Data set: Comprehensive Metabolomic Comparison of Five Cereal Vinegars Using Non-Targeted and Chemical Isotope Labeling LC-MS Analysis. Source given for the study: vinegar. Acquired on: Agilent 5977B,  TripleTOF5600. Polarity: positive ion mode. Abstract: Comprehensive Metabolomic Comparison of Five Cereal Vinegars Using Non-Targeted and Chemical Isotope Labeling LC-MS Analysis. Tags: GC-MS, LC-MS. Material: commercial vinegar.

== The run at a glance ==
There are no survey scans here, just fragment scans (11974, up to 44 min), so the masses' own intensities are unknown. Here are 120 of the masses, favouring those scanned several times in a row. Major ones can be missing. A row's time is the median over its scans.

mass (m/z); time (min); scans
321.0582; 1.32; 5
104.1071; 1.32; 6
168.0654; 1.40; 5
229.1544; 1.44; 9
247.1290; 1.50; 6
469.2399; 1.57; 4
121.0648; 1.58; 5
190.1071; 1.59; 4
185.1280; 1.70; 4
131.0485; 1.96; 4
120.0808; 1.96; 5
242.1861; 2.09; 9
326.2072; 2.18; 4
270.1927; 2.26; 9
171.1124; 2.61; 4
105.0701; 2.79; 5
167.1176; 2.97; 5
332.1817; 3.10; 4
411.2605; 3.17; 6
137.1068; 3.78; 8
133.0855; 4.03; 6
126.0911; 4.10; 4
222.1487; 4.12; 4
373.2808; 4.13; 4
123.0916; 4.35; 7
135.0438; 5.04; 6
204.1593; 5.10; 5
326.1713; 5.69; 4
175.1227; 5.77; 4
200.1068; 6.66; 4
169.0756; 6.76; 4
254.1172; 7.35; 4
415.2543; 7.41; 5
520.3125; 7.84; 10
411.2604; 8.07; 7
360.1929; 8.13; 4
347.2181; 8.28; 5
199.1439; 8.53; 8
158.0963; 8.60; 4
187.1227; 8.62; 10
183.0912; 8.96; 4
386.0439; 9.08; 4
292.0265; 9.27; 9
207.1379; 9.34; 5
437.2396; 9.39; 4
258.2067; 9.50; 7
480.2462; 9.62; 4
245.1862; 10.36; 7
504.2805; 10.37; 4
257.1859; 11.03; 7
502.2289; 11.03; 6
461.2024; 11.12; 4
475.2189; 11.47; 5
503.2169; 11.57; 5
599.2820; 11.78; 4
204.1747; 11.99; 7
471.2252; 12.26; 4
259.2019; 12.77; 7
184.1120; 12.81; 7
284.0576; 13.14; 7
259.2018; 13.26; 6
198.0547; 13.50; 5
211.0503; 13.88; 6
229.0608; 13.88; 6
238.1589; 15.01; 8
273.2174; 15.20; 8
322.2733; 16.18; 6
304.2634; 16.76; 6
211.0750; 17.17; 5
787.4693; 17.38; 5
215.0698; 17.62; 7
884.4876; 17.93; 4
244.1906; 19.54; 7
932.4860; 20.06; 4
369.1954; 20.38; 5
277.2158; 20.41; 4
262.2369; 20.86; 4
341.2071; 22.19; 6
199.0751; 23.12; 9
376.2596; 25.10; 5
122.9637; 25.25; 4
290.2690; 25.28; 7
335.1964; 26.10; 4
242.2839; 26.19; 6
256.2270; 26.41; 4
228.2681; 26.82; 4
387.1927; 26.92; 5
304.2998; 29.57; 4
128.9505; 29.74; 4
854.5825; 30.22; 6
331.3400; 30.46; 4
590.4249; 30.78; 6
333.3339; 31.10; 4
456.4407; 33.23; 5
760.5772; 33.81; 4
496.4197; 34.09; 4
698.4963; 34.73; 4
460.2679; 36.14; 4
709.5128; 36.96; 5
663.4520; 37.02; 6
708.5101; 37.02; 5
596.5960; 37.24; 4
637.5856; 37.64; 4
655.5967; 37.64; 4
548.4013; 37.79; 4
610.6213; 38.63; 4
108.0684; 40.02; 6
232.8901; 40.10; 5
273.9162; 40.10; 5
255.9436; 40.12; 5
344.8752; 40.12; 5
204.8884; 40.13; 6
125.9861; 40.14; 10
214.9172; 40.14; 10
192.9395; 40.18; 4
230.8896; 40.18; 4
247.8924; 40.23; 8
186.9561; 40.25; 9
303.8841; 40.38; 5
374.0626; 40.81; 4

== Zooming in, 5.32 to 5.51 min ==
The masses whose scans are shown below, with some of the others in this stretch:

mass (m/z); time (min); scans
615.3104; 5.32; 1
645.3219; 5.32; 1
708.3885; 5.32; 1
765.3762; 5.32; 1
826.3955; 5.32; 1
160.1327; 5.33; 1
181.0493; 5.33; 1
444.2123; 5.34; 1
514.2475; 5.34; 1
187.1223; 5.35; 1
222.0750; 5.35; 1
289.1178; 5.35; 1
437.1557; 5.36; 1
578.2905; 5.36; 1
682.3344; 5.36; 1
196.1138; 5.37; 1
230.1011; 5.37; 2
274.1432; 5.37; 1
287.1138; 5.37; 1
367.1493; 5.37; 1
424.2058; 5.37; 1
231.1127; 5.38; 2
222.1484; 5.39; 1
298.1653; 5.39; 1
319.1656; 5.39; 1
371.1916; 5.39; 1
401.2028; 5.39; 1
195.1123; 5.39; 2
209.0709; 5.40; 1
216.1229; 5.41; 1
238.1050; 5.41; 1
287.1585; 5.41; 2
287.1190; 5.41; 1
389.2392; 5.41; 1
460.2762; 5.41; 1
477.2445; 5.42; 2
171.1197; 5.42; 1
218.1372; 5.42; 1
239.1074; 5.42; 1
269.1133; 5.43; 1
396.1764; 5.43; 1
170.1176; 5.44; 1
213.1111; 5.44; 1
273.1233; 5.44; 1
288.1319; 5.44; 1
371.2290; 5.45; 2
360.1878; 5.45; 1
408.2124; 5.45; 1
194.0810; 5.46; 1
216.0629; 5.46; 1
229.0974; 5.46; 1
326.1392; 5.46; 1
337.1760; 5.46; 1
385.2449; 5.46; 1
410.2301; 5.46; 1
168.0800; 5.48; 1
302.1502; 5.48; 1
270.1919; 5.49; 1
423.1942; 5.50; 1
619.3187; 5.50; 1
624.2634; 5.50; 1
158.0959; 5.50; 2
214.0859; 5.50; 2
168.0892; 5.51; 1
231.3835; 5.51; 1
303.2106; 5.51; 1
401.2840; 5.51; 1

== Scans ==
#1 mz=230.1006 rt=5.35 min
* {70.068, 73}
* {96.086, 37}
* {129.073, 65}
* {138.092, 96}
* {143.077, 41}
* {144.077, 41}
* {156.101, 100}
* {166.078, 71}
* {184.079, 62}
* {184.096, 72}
Best ion formula, uncertain: C10H16NO5+. This scan alone may not settle the call.

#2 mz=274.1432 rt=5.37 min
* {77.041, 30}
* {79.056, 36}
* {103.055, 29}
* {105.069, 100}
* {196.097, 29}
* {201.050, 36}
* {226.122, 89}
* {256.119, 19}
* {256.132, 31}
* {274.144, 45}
Likely formula C16H19NO3 ([M+H]+, ion C16H20NO3+). (p = 0.88).
Peak assignments:
- 103.055 C8H7+
- 105.069 C8H9+
- 196.097 C10H14NO3+ loss of C6H6
- 226.122 C15H16NO+ loss of CH4O2
- 274.144 C16H20NO3+ (precursor)

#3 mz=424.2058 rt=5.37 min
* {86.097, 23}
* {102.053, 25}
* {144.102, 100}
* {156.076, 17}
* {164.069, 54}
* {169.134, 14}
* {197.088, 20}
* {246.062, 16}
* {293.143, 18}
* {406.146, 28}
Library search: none. No formula scored well. Small ions: 156.076 C6H10N3O2+, 86.097 C5H12N+. Possible markers: 86.097 (leucine or isoleucine immonium).

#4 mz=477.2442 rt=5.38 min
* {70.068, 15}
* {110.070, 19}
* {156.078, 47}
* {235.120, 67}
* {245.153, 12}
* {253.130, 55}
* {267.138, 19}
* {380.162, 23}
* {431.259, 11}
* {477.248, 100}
Best ion formula, uncertain: C22H33N6O6+. (p = 0.59).
Chance of each structure for C22H32N6O6 [M+H]+:
- CCC(C)C(NC(=O)C1CCC(=O)N1)C(=O)N1CCCC1C(=O)NC(Cc1cnc[nH]1)C(=O)O (in silico), p=0.11
- none of these, p=0.89
Peak assignments:
- 156.078 C6H10N3O2+
- 235.120 C11H15N4O2+
- 245.153 C16H21O2+
- 253.130 C11H17N4O3+
- 267.138 C18H19O2+
- 380.162 C21H22N3O4+
- 477.248 C22H33N6O6+ (precursor)

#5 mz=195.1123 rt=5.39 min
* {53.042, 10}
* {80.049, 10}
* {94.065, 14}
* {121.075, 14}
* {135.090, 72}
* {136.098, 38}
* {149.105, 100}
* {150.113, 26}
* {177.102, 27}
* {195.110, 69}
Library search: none. No formula scored well. Mass differences fit H2O to 177.102, C2H4O2 to 135.090. Small ions: 150.113 C6H16NO3+, 136.098 C5H14NO3+, 94.065 C6H8N+.

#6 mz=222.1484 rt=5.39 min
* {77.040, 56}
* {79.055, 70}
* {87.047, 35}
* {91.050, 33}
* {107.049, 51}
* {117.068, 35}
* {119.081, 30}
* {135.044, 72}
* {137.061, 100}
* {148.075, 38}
Composition C13H20NO2+; not identified further. (p = 0.92).
Peak assignments:
- 79.055 C6H7+
- 107.049 C7H7O+
- 135.044 C8H7O2+ loss of C5H13N
- 137.061 C8H9O2+ loss of C5H11N

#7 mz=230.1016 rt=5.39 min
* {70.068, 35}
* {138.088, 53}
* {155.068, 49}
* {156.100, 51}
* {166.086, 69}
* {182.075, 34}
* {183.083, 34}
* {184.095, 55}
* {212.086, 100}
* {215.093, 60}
Best ion formula, uncertain: C10H16NO5+.

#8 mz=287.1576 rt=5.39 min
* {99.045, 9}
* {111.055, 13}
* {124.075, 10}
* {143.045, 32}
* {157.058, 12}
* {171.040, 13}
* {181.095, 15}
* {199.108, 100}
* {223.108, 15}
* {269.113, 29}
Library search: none. No formula scored well.

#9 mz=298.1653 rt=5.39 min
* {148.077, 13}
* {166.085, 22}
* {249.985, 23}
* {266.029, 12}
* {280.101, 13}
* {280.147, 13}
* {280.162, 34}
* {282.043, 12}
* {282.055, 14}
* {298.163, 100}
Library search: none. No formula scored well.

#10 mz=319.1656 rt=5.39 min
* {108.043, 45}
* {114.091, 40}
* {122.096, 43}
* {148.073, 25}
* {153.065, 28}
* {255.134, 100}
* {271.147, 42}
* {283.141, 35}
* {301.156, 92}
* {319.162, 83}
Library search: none. Formula candidates: C17H23N2O4+ 0.55. Top candidate: [M+H]+ of C17H22N2O4. If C17H23N2O4+: assigned ions: 301.156 C17H21N2O3+, 255.134 C12H19N2O4+, 153.065 C7H9N2O2+, 122.096 C8H12N+, 114.091 C6H12NO+. Mass differences fit H2O to 301.156.

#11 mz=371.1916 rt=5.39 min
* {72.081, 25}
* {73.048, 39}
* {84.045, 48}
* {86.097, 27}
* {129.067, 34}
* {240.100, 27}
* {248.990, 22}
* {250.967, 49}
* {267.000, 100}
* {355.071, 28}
Likely formula C16H26N4O6 ([M+H]+, ion C16H27N4O6+). Much of the strong signal is not assigned to this ion.

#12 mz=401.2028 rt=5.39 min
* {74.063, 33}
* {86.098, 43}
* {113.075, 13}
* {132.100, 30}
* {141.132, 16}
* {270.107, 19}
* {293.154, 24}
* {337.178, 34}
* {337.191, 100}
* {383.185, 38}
Best ion formula, uncertain: C17H29N4O7+. This spectrum alone may not be enough to confirm it. Much of the strong signal is not assigned to this ion.

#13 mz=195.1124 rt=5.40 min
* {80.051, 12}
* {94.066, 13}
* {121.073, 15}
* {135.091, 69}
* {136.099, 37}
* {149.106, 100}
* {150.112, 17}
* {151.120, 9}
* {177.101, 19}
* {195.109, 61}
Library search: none. No formula scored well. Mass differences fit C2H4O2 to 135.091. Small ions: 94.066 C6H8N+.

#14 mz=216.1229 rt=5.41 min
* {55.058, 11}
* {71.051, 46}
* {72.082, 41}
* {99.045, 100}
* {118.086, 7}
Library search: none. No formula scored well. Small ions: 118.086 C5H12NO2+, 99.045 C5H7O2+.

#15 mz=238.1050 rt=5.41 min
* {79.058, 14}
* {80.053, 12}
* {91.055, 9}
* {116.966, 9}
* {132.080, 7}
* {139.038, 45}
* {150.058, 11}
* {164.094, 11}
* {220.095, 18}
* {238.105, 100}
Best ion formula, uncertain: C10H17NNaO4+.

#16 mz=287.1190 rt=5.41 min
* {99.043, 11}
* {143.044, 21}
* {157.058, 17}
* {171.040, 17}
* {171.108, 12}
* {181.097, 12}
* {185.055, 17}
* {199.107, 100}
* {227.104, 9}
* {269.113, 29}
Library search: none. No formula scored well.

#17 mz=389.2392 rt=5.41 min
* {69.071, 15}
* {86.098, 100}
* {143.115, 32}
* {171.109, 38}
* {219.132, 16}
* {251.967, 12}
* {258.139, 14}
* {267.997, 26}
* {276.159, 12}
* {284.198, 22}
Likely formula C17H32N4O6 ([M+H]+, ion C17H33N4O6+).

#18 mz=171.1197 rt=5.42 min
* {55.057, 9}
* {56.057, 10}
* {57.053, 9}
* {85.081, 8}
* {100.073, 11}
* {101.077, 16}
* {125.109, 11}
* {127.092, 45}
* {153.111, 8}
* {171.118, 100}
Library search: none. No formula scored well.

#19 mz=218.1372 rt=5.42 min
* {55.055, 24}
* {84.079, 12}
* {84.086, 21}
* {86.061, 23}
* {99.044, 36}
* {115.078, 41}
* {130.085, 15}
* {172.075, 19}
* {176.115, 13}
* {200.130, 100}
Best ion formula, uncertain: C10H20NO4+. This spectrum alone may not be enough to confirm it.

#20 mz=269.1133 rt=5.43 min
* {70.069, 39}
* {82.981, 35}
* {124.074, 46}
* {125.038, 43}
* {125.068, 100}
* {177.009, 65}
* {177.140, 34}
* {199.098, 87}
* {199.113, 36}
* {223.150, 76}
Best ion formula, uncertain: C12H17N2O5+. This spectrum alone may not be enough to confirm it.

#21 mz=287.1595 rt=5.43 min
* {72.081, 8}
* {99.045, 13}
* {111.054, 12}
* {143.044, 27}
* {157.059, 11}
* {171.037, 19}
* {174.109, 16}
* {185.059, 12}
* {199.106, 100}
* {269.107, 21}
Best ion formula, uncertain: C13H23N2O5+. This spectrum alone may not be enough to confirm it.

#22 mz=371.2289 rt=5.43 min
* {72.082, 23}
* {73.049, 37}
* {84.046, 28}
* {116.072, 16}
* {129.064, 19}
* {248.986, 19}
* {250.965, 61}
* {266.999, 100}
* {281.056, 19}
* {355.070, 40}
Reads as siloxane background ion. This scan alone may not settle the call. (p = 0.93)

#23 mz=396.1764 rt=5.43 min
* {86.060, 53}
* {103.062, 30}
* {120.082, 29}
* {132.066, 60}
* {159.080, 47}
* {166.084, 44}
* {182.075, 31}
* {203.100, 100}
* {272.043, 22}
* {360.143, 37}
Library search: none. No formula scored well. Small ions: 132.066 C5H10NO3+, 86.060 C4H8NO+.

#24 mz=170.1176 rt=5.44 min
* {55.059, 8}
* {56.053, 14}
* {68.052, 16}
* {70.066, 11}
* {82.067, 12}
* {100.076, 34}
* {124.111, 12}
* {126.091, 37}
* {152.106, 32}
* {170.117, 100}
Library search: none. No formula scored well. Small ions: 100.076 C5H10NO+, 70.066 C4H8N+. Possible markers: 70.066 (proline immonium).

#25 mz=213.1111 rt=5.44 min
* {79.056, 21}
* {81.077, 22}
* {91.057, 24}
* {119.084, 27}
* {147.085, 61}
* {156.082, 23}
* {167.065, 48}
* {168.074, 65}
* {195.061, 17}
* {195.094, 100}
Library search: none. No formula scored well.

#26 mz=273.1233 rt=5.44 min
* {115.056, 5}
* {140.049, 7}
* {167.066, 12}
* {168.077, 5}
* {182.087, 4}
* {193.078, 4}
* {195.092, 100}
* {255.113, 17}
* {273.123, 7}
[M+H]+ of C15H16N2O3; a weak lead is 4-(9H-Pyrido[3,4-b]indol-1-yl)-1,2,4-butanetriol, OCC(O)CC(O)c1nccc2c1[nH]c1ccccc12 or something close to it. (p = 0.52). Class: Harmala alkaloids.
Chance of each structure for C15H16N2O3 [M+H]+:
- 4-(9H-Pyrido[3,4-b]indol-1-yl)-1,2,4-butanetriol, OCC(O)CC(O)c1nccc2c1[nH]c1ccccc12, p=0.21
- OCC(O)C(O)Cc1nccc2c1[nH]c1ccccc12 (in silico), p=0.04
- none of these, p=0.75
Peak assignments:
- 140.049 C10H6N+
- 195.092 C13H11N2+ loss of C2H6O3
- 255.113 C15H15N2O2+ loss of H2O
- 273.123 C15H17N2O3+ (precursor)

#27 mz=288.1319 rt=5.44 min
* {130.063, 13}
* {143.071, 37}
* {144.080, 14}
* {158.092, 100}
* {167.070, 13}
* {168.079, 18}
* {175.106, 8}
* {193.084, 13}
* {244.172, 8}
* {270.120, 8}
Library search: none. Formula candidates: C15H18N3O3+ 0.59. Top candidate: [M+H]+ of C15H17N3O3. If C15H18N3O3+: assigned product ions: 167.070 C9H11O3+, 158.092 C6H12N3O2+, 144.080 C10H10N+, 143.071 C7H11O3+.

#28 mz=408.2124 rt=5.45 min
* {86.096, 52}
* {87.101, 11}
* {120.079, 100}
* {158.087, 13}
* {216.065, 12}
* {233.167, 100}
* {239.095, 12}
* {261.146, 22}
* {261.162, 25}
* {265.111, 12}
Likely formula C20H29N3O6 ([M+H]+, ion C20H30N3O6+). (p = 0.94). Class: Polypeptides.
Chance of each structure for C20H29N3O6 [M+H]+:
- Leu-Phe-Glu, CC(C)CC(N)C(=O)NC(Cc1ccccc1)C(=O)NC(CCC(=O)O)C(=O)O, p=0.28
- Ile-Phe-Glu, CCC(C)C(N)C(=O)NC(Cc1ccccc1)C(=O)NC(CCC(=O)O)C(=O)O, p=0.17
- none of these, p=0.55
Peak assignments:
- 86.096 C5H12N+
- 216.065 C12H10NO3+
- 261.146 C11H21N2O5+
- 261.162 C15H21N2O2+
- 265.111 C17H15NO2+•

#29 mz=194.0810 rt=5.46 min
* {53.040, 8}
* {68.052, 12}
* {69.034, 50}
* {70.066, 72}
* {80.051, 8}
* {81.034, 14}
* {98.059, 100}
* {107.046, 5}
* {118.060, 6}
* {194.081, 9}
Best ion formula, uncertain: C10H12NO3+. This spectrum alone may not be enough to confirm it.

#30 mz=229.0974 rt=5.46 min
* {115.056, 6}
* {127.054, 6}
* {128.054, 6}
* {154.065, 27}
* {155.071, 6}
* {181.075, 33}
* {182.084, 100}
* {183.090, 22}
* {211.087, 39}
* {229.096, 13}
Likely formula C13H12N2O2 ([M+H]+, ion C13H13N2O2+). (p = 0.97).
Chance of each structure for C13H12N2O2 [M+H]+:
- 1-(9H-pyrido[3,4-b]indol-1-yl)ethane-1,2-diol, OCC(O)c1nccc2c1[nH]c1ccccc12, p=0.48
- [1-(hydroxymethyl)-9H-pyrido[3,4-b]indol-3-yl]methanol, OCc1cc2c([nH]c3ccccc32)c(CO)n1, p=0.06
- [6-(hydroxymethyl)-1H-benzo[f]benzimidazol-7-yl]methanol, OCc1cc2cc3nc[nH]c3cc2cc1CO, p=0.05
- none of these, p=0.41
Peak assignments:
- 127.054 C10H7+
- 154.065 C11H8N+ loss of C2H5NO2
- 181.075 C12H9N2+ loss of CH4O2
- 182.084 C12H10N2+•
- 211.087 C13H11N2O+ loss of H2O
- 229.096 C13H13N2O2+ (precursor)

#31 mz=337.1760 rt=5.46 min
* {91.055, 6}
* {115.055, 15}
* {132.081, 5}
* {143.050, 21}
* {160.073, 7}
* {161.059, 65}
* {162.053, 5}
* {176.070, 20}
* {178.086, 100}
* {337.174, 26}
Likely formula C17H24N2O5 ([M+H]+, ion C17H25N2O5+). (p = 0.99). Class: Carboxylic acids and derivatives.
Chance of each structure for C17H24N2O5 [M+H]+:
- CCC(C)C(NC(=O)C1Cc2cc(O)c(O)cc2C(C)N1)C(=O)O (in silico), p=0.07
- CC(C)CC(NC(=O)C1Cc2cc(O)c(O)cc2C(C)N1)C(=O)O (in silico), p=0.03
- none of these, p=0.90
Peak assignments:
- 91.055 C7H7+
- 115.055 C9H7+
- 132.081 C9H10N+
- 143.050 C10H7O+
- 161.059 C10H9O2+
- 176.070 C10H10NO2+
- 178.086 C10H12NO2+
- 337.174 C17H25N2O5+ (precursor)

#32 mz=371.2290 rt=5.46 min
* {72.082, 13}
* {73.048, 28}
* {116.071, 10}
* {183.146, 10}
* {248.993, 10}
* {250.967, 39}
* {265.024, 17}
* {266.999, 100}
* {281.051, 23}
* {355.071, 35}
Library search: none. No formula scored well. Small ions: 116.071 C5H10NO2+, 72.082 C4H10N+.

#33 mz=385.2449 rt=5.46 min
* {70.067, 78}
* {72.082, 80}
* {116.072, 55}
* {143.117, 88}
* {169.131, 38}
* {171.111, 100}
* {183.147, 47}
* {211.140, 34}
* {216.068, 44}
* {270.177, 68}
Best ion formula, uncertain: C18H33N4O5+. This spectrum alone may not be enough to confirm it.

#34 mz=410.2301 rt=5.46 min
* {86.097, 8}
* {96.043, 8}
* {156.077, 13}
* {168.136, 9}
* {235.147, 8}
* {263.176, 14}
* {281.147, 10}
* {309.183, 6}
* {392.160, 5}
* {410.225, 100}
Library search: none. No formula scored well. Small ions: 86.097 C5H12N+. Possible markers: 86.097 (leucine or isoleucine immonium).

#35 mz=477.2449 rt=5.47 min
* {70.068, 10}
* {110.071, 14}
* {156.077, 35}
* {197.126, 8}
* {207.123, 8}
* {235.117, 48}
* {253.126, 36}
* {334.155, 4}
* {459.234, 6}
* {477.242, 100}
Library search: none. No formula scored well. Mass differences fit H2O to 459.234.

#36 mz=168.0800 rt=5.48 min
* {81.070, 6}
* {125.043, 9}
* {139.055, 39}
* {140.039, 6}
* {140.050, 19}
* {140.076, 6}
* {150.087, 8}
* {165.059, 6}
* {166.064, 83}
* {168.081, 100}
Best ion formula, uncertain: C12H10N+. Another ion of the same compound would help confirm this.

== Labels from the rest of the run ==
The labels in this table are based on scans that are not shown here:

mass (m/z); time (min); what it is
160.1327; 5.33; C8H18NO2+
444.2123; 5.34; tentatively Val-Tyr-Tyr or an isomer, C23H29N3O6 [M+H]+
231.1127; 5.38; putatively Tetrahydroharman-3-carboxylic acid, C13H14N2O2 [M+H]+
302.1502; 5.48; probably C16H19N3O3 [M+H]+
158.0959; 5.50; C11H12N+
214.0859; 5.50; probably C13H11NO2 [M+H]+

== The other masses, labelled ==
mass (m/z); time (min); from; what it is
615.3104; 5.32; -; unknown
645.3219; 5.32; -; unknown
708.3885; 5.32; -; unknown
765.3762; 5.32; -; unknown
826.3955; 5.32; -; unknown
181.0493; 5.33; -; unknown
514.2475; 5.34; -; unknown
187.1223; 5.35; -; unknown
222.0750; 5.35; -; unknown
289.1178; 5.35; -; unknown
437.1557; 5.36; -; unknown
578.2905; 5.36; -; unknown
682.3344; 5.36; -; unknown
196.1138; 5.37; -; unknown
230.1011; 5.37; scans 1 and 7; tentatively C10H16NO5+
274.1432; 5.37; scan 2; probably C16H19NO3 [M+H]+
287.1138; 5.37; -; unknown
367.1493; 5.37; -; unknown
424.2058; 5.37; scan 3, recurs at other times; unknown (perhaps background, or a peak's tail)
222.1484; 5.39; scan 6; C13H20NO2+
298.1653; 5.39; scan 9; unknown
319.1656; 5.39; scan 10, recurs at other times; unknown (perhaps background, or a peak's tail)
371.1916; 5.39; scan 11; probably C16H26N4O6 [M+H]+ (the spectrum may be mixed)
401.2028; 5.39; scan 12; tentatively C17H29N4O7+ (the spectrum may be mixed)
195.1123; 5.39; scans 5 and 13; unknown
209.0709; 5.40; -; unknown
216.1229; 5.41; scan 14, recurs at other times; unknown (perhaps background, or a peak's tail)
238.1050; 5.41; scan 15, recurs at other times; tentatively C10H17NNaO4+ (perhaps background, or a peak's tail)
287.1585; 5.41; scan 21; tentatively C13H23N2O5+
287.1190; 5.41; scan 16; unknown
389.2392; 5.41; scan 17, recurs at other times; probably C17H32N4O6 [M+H]+ (perhaps background, or a peak's tail)
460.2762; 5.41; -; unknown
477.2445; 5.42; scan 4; tentatively C22H33N6O6+
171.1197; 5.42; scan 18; unknown
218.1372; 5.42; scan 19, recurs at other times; tentatively C10H20NO4+ (perhaps background, or a peak's tail)
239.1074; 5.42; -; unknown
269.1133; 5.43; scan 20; tentatively C12H17N2O5+
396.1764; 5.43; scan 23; unknown
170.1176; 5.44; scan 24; unknown
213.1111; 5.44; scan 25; unknown
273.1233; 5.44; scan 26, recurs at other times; tentatively 4-(9H-Pyrido[3,4-b]indol-1-yl)-1,2,4-butanetriol or an isomer, C15H16N2O3 [M+H]+ (perhaps background, or a peak's tail)
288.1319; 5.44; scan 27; unknown
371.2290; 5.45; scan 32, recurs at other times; unknown (perhaps background, or a peak's tail)
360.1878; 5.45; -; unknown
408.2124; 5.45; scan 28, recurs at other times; probably C20H29N3O6 [M+H]+ (perhaps background, or a peak's tail)
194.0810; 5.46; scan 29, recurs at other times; tentatively C10H12NO3+ (perhaps background, or a peak's tail)
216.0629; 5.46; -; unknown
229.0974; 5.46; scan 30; probably C13H12N2O2 [M+H]+
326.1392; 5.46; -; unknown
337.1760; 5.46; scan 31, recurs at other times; probably C17H24N2O5 [M+H]+ (perhaps background, or a peak's tail)
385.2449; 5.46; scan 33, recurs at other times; tentatively C18H33N4O5+ (perhaps background, or a peak's tail)
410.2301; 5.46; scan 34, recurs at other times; unknown (perhaps background, or a peak's tail)
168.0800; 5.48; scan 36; tentatively C12H10N+
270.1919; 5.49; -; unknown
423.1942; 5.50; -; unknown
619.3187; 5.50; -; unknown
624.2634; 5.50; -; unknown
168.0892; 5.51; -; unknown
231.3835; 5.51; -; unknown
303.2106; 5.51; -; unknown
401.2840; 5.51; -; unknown